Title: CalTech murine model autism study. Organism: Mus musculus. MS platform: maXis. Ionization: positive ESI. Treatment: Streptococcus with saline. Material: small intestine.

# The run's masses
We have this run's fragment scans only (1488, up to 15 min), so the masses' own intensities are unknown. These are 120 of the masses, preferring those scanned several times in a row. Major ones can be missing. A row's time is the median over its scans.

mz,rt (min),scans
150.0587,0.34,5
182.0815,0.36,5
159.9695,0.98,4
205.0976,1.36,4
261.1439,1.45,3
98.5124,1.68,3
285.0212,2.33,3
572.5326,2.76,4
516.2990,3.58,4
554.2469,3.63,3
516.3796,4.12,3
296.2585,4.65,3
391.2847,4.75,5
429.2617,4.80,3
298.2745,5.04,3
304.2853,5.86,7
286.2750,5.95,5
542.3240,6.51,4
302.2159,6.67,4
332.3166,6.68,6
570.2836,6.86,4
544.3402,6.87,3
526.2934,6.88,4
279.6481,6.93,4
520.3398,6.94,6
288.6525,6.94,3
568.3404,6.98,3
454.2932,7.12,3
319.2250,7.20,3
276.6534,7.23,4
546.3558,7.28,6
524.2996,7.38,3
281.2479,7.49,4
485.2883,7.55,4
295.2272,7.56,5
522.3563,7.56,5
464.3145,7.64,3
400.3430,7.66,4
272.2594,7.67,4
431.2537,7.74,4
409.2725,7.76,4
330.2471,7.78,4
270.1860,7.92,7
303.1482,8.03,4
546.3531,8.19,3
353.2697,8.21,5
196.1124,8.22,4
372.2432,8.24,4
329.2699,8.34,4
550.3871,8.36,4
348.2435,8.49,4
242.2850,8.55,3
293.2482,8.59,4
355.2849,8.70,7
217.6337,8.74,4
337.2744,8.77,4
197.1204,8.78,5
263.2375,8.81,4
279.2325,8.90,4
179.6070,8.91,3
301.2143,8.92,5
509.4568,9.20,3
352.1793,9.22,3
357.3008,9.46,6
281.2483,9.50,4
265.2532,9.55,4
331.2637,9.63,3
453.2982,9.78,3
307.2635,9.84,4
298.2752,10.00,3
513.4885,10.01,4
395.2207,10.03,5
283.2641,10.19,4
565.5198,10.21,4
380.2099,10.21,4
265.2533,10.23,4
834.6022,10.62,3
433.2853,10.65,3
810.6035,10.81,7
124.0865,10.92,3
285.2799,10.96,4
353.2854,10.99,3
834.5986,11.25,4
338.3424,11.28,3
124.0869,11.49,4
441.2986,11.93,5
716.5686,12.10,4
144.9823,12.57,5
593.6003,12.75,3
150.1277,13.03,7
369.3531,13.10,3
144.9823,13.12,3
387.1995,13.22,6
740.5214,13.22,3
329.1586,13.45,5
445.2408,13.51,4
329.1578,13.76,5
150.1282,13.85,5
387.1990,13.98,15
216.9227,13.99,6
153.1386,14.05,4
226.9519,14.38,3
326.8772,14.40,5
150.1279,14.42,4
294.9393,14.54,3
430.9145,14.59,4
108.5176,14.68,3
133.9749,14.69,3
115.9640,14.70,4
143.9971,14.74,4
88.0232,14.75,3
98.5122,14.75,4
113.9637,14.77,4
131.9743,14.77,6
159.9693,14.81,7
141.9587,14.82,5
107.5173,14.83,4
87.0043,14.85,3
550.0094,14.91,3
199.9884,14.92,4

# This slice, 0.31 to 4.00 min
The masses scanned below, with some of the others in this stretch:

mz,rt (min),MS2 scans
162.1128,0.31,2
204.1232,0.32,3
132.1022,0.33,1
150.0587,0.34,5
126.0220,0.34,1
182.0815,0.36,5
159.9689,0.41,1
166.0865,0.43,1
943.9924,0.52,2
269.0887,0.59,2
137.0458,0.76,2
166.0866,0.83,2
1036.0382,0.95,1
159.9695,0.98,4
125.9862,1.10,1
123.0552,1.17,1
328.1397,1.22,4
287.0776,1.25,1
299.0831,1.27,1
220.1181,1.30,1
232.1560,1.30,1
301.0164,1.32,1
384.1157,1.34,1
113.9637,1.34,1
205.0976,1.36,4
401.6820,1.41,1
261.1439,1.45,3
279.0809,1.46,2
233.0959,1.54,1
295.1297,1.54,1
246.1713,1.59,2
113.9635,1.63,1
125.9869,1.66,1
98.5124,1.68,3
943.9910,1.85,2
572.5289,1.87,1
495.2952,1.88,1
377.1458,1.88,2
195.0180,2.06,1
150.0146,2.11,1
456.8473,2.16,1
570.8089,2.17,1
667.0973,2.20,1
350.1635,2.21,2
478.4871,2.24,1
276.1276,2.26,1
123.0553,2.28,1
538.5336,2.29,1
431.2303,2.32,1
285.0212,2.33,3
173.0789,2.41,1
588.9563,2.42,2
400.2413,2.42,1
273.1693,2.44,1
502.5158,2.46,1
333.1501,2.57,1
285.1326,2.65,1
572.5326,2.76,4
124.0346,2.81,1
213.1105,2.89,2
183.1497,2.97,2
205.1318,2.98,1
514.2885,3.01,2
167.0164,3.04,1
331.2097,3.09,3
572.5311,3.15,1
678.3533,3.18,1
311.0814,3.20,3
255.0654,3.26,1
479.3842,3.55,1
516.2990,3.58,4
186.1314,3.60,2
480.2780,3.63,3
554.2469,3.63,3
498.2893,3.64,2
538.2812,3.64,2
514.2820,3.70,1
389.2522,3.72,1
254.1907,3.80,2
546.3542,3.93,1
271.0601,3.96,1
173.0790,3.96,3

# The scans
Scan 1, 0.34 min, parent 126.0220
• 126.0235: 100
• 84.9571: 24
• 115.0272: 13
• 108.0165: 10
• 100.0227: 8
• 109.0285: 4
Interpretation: Ion formula probably C2H8NO3S+.

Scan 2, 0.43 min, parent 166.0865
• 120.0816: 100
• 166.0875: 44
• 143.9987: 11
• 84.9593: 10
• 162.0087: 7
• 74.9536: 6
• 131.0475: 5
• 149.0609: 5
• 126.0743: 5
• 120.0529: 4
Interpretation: [M+H]+ of C9H11NO2: Phenylalanine, NC(Cc1ccccc1)C(=O)O. (p = 0.92). Likely class: Carboxylic acids and derivatives. A better scan would help confirm this.
Fragment ions:
  166.0875 precursor
  120.0816 C8H10N+ phenylalanine immonium
Possible structures for C9H11NO2 [M+H]+ (probability):
  Phenylalanine, NC(Cc1ccccc1)C(=O)O: 0.92
  other: 0.08

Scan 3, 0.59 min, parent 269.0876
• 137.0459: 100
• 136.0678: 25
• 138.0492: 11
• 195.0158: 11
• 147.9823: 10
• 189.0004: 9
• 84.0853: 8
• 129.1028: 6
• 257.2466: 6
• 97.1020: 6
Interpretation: [M+H]+ of C10H12N4O5, probably Inosine, O=c1nc[nH]c2c1ncn2C1OC(CO)C(O)C1O. A better scan would help confirm this. (p = 0.83).
Fragment ions:
  137.0459 C5H5N4O+ (*n1cnc2c(=O)nc[nH]c21)
  97.1020 C7H13+
Possible structures for C10H12N4O5 [M+H]+ (probability):
  Inosine, O=c1nc[nH]c2c1ncn2C1OC(CO)C(O)C1O: 0.83
  other: 0.17

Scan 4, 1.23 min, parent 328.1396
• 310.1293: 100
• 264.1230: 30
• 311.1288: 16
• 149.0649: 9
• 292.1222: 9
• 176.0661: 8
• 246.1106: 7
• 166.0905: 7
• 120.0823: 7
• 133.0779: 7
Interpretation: [M+H]+ of C15H21NO7; a weak lead is O=CC(NC(Cc1ccccc1)C(=O)O)C(O)C(O)C(O)CO or something close to it. (p = 0.56).
Fragment ions:
  310.1293 C15H20NO6+ (loss of H2O)
  264.1230 C14H18NO4+ (loss of CH2O2 + H2O)
Possible structures for C15H21NO7 [M+H]+ (probability):
  O=CC(NC(Cc1ccccc1)C(=O)O)C(O)C(O)C(O)CO: 0.23
  other: 0.77

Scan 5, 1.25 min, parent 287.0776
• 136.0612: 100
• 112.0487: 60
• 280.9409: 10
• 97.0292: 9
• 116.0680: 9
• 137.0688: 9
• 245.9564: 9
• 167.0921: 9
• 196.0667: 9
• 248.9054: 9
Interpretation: Unassigned.

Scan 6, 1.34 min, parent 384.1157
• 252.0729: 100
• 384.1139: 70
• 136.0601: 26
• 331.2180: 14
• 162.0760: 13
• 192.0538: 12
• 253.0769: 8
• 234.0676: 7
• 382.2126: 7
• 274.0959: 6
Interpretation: [M+H]+ of C14H17N5O8; best candidate, uncertain: S-N6-succinyladenosine, O=C(O)CC(Nc1ncnc2c1ncn2C1OC(CO)C(O)C1O)C(=O)O. (p = 0.61).
Fragment ions:
  384.1139 precursor
  252.0729 C9H10N5O4+
  192.0538 C9H8N2O3+•
  162.0760 C6H12NO4+
  136.0601 C4H10NO4+
Possible structures for C14H17N5O8 [M+H]+ (probability):
  S-N6-succinyladenosine, O=C(O)CC(Nc1ncnc2c1ncn2C1OC(CO)C(O)C1O)C(=O)O: 0.61
  other: 0.39

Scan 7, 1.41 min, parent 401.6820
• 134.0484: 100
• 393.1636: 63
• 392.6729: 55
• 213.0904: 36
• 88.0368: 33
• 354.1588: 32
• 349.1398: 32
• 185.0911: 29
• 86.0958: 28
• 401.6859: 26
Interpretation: Low-mass fragments fit 86.0958 C5H12N+. Often a marker: 86.0958 (leucine or isoleucine immonium); isomers are possible.

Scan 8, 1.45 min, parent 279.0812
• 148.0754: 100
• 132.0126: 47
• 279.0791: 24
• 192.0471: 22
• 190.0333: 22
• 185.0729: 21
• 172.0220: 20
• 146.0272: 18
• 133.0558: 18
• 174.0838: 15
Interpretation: Ion formula probably C13H15N2O3S+. (p = 0.58).
Fragment ions:
  279.0791 precursor
  192.0471 C10H10NOS+ (loss of C3H5NO2)
  172.0220 C10H6NS+
  148.0754 C9H10NO+
  146.0272 C5H8NO2S+
Possible structures for C13H14N2O3S [M+H]+ (probability):
  O=C(O)C1CSC(Cc2c[nH]c3ccc(O)cc23)N1: 0.39
  other: 0.61

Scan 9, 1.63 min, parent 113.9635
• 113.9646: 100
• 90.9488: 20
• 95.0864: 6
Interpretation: Likely iron adduct ion: FeC2H4NO+. A better scan would help confirm this. (p = 0.94)

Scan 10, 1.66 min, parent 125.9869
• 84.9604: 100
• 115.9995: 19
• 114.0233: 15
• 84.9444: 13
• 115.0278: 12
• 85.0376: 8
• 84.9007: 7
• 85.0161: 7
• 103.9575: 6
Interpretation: Reads as inorganic or metal-containing ion. (p = 0.80)

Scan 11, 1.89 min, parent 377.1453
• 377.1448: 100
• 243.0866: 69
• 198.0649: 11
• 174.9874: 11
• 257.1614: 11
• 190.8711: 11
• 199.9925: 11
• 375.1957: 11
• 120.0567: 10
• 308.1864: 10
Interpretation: [M+H]+ of C17H20N4O6; best candidate, uncertain: Riboflavin, Cc1cc2nc3c(=O)[nH]c(=O)nc-3n(CC(O)C(O)C(O)CO)c2cc1C.

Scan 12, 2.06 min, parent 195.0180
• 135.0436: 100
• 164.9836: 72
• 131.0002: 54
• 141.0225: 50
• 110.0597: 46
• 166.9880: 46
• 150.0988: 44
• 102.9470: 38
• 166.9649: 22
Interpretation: Reads as inorganic or metal-containing ion. A better scan would help confirm this. (p = 0.71)

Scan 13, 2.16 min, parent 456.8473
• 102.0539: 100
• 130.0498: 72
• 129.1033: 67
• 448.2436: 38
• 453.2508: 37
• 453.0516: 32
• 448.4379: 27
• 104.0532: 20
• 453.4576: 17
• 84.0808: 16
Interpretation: Low-mass fragments fit 130.0498 C5H8NO3+, 84.0808 C5H10N+. Often a marker: 84.0808 (lysine or pipecolate immonium); isomers are possible.

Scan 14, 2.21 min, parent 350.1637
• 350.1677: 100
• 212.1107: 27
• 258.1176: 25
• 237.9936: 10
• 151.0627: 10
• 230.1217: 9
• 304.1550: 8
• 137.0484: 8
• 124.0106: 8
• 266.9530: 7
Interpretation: No confident match or formula.

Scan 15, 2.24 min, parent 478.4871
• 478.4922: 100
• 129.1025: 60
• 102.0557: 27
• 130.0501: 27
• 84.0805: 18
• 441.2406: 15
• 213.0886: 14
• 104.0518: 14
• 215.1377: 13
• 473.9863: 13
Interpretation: Low-mass fragments fit 130.0501 C5H8NO3+, 129.1025 C6H13N2O+, 102.0557 C4H8NO2+, 84.0805 C5H10N+. Often a marker: 84.0805 (lysine or pipecolate immonium); isomers are possible.

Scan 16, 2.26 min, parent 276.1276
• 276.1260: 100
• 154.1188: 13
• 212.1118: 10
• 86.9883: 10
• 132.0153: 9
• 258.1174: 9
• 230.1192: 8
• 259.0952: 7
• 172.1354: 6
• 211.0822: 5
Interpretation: Neutral losses: H2O to 258.1174, CH2O2 + H2O to 212.1118.

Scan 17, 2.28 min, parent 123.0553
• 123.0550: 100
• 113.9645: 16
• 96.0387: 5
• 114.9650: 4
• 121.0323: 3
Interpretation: Ion formula probably C6H7N2O+.

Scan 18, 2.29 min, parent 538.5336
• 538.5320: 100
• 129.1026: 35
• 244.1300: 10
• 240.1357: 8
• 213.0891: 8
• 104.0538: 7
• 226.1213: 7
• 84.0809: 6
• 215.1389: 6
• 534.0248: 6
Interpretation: Low-mass fragments fit 129.1026 C6H13N2O+, 84.0809 C5H10N+. Often a marker: 84.0809 (lysine or pipecolate immonium); isomers are possible.

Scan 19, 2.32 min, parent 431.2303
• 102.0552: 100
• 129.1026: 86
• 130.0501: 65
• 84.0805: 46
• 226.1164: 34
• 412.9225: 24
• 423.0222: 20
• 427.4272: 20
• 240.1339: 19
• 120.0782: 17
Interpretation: Low-mass fragments fit 130.0501 C5H8NO3+, 129.1026 C6H13N2O+, 102.0552 C4H8NO2+, 84.0805 C5H10N+. Often a marker: 84.0805 (lysine or pipecolate immonium); isomers are possible.

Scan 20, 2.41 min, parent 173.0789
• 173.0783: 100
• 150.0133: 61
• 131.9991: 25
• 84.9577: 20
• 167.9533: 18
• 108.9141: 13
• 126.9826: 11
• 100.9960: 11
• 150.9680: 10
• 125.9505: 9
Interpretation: Ion formula probably C6H14NaO4+. The call may need more than this one scan. Much of the strong signal is not assigned to this ion.

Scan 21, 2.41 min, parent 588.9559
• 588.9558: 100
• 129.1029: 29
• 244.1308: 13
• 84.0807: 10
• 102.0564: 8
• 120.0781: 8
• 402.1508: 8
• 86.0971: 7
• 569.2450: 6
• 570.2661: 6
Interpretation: Low-mass fragments fit 129.1029 C6H13N2O+, 86.0971 C5H12N+, 84.0807 C5H10N+. Often a marker: 86.0971 (leucine or isoleucine immonium), 84.0807 (lysine or pipecolate immonium); isomers are possible.

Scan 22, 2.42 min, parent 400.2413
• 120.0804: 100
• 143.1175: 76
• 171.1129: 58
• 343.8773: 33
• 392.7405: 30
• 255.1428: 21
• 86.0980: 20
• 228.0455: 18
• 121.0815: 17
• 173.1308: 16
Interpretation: Low-mass fragments fit 171.1129 C8H15N2O2+, 120.0804 C8H10N+. Often a marker: 120.0804 (phenylalanine immonium); isomers are possible.

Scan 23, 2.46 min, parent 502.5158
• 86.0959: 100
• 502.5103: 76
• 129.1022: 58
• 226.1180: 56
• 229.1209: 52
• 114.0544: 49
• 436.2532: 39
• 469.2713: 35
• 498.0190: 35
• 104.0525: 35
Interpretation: Low-mass fragments fit 129.1022 C6H13N2O+, 114.0544 C5H8NO2+, 86.0959 C5H12N+. Often a marker: 86.0959 (leucine or isoleucine immonium); isomers are possible.

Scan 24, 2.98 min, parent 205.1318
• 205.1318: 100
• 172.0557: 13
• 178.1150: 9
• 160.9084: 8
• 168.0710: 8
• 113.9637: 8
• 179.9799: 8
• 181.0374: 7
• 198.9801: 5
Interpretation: The ion is C10H18N2NaO+. A better scan would help confirm this.

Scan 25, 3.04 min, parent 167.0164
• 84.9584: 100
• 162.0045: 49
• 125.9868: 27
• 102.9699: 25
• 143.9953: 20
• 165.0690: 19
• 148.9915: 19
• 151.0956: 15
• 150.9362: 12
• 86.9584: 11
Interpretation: Reads as inorganic or metal-containing ion. (p = 0.80)

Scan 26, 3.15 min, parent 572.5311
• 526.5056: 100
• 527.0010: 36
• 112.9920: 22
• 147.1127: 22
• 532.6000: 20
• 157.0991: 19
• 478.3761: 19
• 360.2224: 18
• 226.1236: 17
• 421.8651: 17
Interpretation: Low-mass fragments fit 147.1127 C6H15N2O2+.

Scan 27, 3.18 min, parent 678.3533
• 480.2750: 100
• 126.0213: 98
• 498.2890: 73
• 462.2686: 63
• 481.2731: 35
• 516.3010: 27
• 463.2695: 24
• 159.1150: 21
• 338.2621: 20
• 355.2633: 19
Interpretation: Ion C32H56NO12S+, likely [M+H]+ of C32H55NO12S; structure open. (p = 0.74).
Fragment ions:
  498.2890 C26H44NO6S+
  480.2750 C29H38NO5+
  462.2686 C22H40NO9+
  355.2633 C24H35O2+
  338.2621 C24H34O+•
  126.0213 C2H8NO3S+

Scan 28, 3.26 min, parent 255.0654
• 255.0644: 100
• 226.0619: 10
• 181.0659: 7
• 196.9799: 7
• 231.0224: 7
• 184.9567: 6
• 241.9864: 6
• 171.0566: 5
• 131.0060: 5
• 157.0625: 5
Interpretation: Ion C15H11O4+, likely [M+H]+ of C15H10O4; structure open.

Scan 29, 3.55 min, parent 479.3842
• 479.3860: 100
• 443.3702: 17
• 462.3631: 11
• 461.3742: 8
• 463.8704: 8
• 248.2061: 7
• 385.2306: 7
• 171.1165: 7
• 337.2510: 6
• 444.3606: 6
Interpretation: Ion formula probably C28H51N2O4+.

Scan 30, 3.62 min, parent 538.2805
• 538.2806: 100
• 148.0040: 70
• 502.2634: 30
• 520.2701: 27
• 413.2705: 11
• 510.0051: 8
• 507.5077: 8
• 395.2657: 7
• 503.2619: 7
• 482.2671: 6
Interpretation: [M+Na]+ of C26H45NO7S; a weak lead is Taurocholic acid, CC(CCC(=O)NCCS(=O)(=O)O)C1CCC2C3C(O)CC4CC(O)CCC4(C)C3CC(O)C12C or something close to it. (p = 0.56). Likely class: Steroids and steroid derivatives.
Fragment ions:
  538.2806 precursor
  520.2701 C26H43NNaO6S+ (loss of H2O)
  148.0040 C2H7NNaO3S+

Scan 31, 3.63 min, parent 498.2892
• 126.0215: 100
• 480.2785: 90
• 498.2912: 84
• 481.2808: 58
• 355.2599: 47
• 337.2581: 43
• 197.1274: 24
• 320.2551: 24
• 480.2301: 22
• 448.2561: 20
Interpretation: The ion is C26H44NO6S+.

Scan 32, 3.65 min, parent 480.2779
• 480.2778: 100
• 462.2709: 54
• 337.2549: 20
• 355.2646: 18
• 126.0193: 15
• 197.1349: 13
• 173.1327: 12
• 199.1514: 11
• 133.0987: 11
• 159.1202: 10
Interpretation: The ion is C26H42NO5S+. May be an in-source fragment.

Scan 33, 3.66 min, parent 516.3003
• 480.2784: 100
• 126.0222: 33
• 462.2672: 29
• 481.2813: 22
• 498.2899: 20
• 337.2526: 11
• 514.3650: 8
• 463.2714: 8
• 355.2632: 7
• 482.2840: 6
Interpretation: Comes out with scan 30, and the two masses fit one molecule, C26H45NO7S, as [M+Na]+ there and [M+H]+ here. Going by this scan only: Tentative: taurohyocholic acid (C26H45NO7S, [M+H]+), CC(CCC(=O)NCCS(=O)(=O)O)C1CCC2C3C(O)C(O)C4CC(O)CCC4(C)C3CCC12C, or a close isomer.
Fragment ions:
  498.2899 C26H44NO6S+ (loss of H2O)
  480.2784 C26H42NO5S+ (loss of 2 H2O)
  462.2672 C26H40NO4S+ (loss of 3 H2O)
  355.2632 C24H35O2+
  337.2526 C24H33O+
  126.0222 C2H8NO3S+

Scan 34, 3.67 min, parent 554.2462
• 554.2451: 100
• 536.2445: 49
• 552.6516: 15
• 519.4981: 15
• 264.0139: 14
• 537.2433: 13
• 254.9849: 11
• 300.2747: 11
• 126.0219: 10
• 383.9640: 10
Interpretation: Unassigned.

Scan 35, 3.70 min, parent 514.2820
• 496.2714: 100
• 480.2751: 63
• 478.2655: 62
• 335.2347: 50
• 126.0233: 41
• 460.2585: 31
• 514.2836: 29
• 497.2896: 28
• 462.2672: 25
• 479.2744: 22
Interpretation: The ion is C26H44NO7S+. A better scan would help confirm this.

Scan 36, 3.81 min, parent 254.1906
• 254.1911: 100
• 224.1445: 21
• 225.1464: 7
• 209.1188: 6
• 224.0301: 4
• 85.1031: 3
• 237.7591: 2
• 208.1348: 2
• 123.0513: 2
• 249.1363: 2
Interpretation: Ion formula probably C18H24N+.

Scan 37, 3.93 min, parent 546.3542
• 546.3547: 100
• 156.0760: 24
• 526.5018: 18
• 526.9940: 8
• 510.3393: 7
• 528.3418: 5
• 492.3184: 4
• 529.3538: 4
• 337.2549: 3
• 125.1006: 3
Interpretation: The ion is C30H48N3O6+. A better scan would help confirm this.

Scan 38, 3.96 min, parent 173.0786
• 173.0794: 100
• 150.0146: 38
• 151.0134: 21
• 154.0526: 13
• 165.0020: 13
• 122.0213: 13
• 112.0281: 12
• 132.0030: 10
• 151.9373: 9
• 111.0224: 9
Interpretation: Ion formula probably C6H14NaO4+. The call may need more than this one scan. Much of the strong signal is not assigned to this ion.

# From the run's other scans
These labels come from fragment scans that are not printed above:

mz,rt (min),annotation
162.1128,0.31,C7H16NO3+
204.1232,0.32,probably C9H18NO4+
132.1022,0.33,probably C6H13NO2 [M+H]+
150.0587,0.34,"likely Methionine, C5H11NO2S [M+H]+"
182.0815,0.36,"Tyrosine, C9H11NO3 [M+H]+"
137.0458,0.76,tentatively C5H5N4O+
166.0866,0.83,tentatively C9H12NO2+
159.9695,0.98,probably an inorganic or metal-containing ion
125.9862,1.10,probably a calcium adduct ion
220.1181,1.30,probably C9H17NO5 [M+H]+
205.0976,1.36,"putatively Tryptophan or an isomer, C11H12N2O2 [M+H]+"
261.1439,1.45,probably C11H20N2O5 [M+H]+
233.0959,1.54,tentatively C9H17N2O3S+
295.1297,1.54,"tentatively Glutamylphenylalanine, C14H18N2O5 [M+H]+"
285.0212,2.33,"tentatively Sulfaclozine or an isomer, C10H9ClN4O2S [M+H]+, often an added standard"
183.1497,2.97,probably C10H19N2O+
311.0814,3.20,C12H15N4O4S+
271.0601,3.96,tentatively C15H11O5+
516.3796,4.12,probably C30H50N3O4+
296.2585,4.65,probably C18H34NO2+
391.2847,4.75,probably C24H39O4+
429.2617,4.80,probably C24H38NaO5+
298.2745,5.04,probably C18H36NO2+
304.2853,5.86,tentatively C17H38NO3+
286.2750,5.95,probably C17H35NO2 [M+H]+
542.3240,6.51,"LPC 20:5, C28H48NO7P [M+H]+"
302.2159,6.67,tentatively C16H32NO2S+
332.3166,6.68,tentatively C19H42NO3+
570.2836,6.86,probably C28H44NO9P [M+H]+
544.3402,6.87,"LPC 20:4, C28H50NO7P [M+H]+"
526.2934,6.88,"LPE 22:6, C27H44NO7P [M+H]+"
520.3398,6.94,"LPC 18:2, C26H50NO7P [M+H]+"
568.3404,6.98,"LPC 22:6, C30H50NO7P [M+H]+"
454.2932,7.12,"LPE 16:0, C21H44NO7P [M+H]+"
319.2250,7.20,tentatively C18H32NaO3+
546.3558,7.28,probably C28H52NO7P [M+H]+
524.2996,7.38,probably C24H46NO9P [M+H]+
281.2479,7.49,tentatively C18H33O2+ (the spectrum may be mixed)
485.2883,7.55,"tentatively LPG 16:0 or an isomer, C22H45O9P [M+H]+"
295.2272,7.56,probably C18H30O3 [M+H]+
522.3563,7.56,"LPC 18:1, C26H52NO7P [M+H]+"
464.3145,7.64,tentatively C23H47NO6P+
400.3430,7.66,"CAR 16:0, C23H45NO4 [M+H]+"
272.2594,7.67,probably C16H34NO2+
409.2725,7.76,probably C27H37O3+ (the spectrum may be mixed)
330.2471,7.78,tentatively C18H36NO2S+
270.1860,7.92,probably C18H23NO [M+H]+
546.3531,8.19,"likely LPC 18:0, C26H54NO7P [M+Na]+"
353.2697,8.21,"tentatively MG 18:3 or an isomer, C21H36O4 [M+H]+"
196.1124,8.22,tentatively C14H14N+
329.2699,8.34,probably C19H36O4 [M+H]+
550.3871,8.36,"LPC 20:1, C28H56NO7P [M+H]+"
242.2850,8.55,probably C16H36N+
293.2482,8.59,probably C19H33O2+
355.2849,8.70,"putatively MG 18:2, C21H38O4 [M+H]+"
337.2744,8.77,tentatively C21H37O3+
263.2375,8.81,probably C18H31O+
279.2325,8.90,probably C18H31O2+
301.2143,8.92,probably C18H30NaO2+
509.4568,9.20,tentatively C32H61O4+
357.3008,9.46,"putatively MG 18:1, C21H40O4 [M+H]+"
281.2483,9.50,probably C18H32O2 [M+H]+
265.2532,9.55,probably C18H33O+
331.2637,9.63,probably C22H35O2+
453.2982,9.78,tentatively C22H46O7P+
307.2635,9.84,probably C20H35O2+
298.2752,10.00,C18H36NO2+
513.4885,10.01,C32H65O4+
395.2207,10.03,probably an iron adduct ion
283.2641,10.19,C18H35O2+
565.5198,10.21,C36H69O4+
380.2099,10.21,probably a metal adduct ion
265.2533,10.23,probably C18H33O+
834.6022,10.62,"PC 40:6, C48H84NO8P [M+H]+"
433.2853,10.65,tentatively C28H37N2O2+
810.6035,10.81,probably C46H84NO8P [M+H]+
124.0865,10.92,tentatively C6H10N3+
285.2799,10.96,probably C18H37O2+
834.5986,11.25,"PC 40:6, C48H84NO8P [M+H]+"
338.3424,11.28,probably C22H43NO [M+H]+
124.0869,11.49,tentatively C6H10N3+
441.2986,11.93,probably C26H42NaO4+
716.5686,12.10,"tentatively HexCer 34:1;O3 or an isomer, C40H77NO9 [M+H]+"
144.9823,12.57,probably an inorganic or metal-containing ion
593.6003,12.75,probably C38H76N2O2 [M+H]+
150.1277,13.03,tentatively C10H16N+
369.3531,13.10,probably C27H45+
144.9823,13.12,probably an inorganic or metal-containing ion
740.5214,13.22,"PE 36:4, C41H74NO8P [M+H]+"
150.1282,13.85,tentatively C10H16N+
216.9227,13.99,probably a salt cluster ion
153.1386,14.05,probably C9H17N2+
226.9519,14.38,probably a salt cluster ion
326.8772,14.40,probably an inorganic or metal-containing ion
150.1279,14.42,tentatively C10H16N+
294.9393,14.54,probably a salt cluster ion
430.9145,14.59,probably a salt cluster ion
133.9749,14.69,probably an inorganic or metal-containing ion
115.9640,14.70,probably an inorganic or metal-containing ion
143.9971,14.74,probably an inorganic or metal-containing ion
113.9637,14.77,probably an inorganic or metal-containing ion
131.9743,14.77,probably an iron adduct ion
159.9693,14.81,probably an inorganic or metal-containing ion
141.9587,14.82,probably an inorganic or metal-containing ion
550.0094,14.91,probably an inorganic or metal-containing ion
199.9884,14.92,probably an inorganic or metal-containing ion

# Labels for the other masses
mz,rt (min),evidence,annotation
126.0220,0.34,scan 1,tentatively C2H8NO3S+
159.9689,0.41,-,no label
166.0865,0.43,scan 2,"likely Phenylalanine, C9H11NO2 [M+H]+"
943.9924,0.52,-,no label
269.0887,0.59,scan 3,"likely Inosine, C10H12N4O5 [M+H]+"
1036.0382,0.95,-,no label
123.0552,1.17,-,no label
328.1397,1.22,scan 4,"tentatively O=CC(NC(Cc1ccccc1)C(=O)O)C(O)C(O)C(O)CO or an isomer, C15H21NO7 [M+H]+"
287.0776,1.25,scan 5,no label
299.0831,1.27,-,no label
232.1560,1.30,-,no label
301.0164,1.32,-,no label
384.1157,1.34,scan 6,"tentatively S-N6-succinyladenosine, C14H17N5O8 [M+H]+"
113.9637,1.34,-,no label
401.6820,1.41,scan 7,no label
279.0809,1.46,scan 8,tentatively C13H15N2O3S+
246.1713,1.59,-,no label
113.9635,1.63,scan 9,probably an iron adduct ion
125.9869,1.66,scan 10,probably an inorganic or metal-containing ion
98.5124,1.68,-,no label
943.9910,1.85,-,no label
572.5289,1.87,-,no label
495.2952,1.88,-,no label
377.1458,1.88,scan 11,"tentatively Riboflavin, C17H20N4O6 [M+H]+"
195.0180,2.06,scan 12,probably an inorganic or metal-containing ion
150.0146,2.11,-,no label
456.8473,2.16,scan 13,no label
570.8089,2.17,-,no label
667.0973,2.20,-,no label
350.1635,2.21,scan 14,no label
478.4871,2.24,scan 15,no label
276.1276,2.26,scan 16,no label
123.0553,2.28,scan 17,tentatively C6H7N2O+
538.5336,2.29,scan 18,no label
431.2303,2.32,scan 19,no label
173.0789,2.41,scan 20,tentatively C6H14NaO4+ (the spectrum may be mixed)
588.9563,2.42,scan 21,no label
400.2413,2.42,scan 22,no label
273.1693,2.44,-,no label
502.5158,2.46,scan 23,no label
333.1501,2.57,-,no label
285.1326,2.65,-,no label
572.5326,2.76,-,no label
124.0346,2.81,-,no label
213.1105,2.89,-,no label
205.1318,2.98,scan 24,probably C10H18N2NaO+
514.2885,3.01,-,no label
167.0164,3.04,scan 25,probably an inorganic or metal-containing ion
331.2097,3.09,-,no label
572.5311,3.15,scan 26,no label
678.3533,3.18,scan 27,probably C32H55NO12S [M+H]+
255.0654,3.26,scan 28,probably C15H10O4 [M+H]+
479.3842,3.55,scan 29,tentatively C28H51N2O4+
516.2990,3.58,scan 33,"tentatively taurohyocholic acid or an isomer, C26H45NO7S [M+H]+"
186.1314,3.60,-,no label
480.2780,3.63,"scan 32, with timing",probably [M+H-2H2O]+ of the molecule that gives 516.2990 (tentatively taurohyocholic acid or an isomer)
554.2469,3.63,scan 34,no label
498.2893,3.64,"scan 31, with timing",probably [M+H-H2O]+ of the molecule that gives 516.2990 (tentatively taurohyocholic acid or an isomer)
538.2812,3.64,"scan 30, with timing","tentatively Taurocholic acid or an isomer, C26H45NO7S [M+Na]+, though it may just be [M+Na]+ of the molecule that gives 516.2990 (tentatively taurohyocholic acid or an isomer)"
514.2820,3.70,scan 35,probably C26H44NO7S+
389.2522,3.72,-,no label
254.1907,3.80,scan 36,tentatively C18H24N+
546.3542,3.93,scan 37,probably C30H48N3O6+
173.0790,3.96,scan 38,tentatively C6H14NaO4+ (the spectrum may be mixed)
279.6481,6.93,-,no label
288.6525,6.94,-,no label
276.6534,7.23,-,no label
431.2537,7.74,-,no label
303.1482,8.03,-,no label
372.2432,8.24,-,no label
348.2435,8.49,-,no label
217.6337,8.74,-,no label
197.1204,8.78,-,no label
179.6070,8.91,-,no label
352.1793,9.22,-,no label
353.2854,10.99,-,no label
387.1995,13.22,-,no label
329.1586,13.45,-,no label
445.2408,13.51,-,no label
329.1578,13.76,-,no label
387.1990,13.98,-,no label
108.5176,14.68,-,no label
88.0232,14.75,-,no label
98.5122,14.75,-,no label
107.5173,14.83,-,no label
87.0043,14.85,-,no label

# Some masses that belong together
- At 3.58 min, 3 masses probably come from one molecule, tentatively taurohyocholic acid or an isomer (C26H45NO7S): 516.2990 [M+H]+, 498.2893 [M+H-H2O]+ and 480.2780 [M+H-2H2O]+.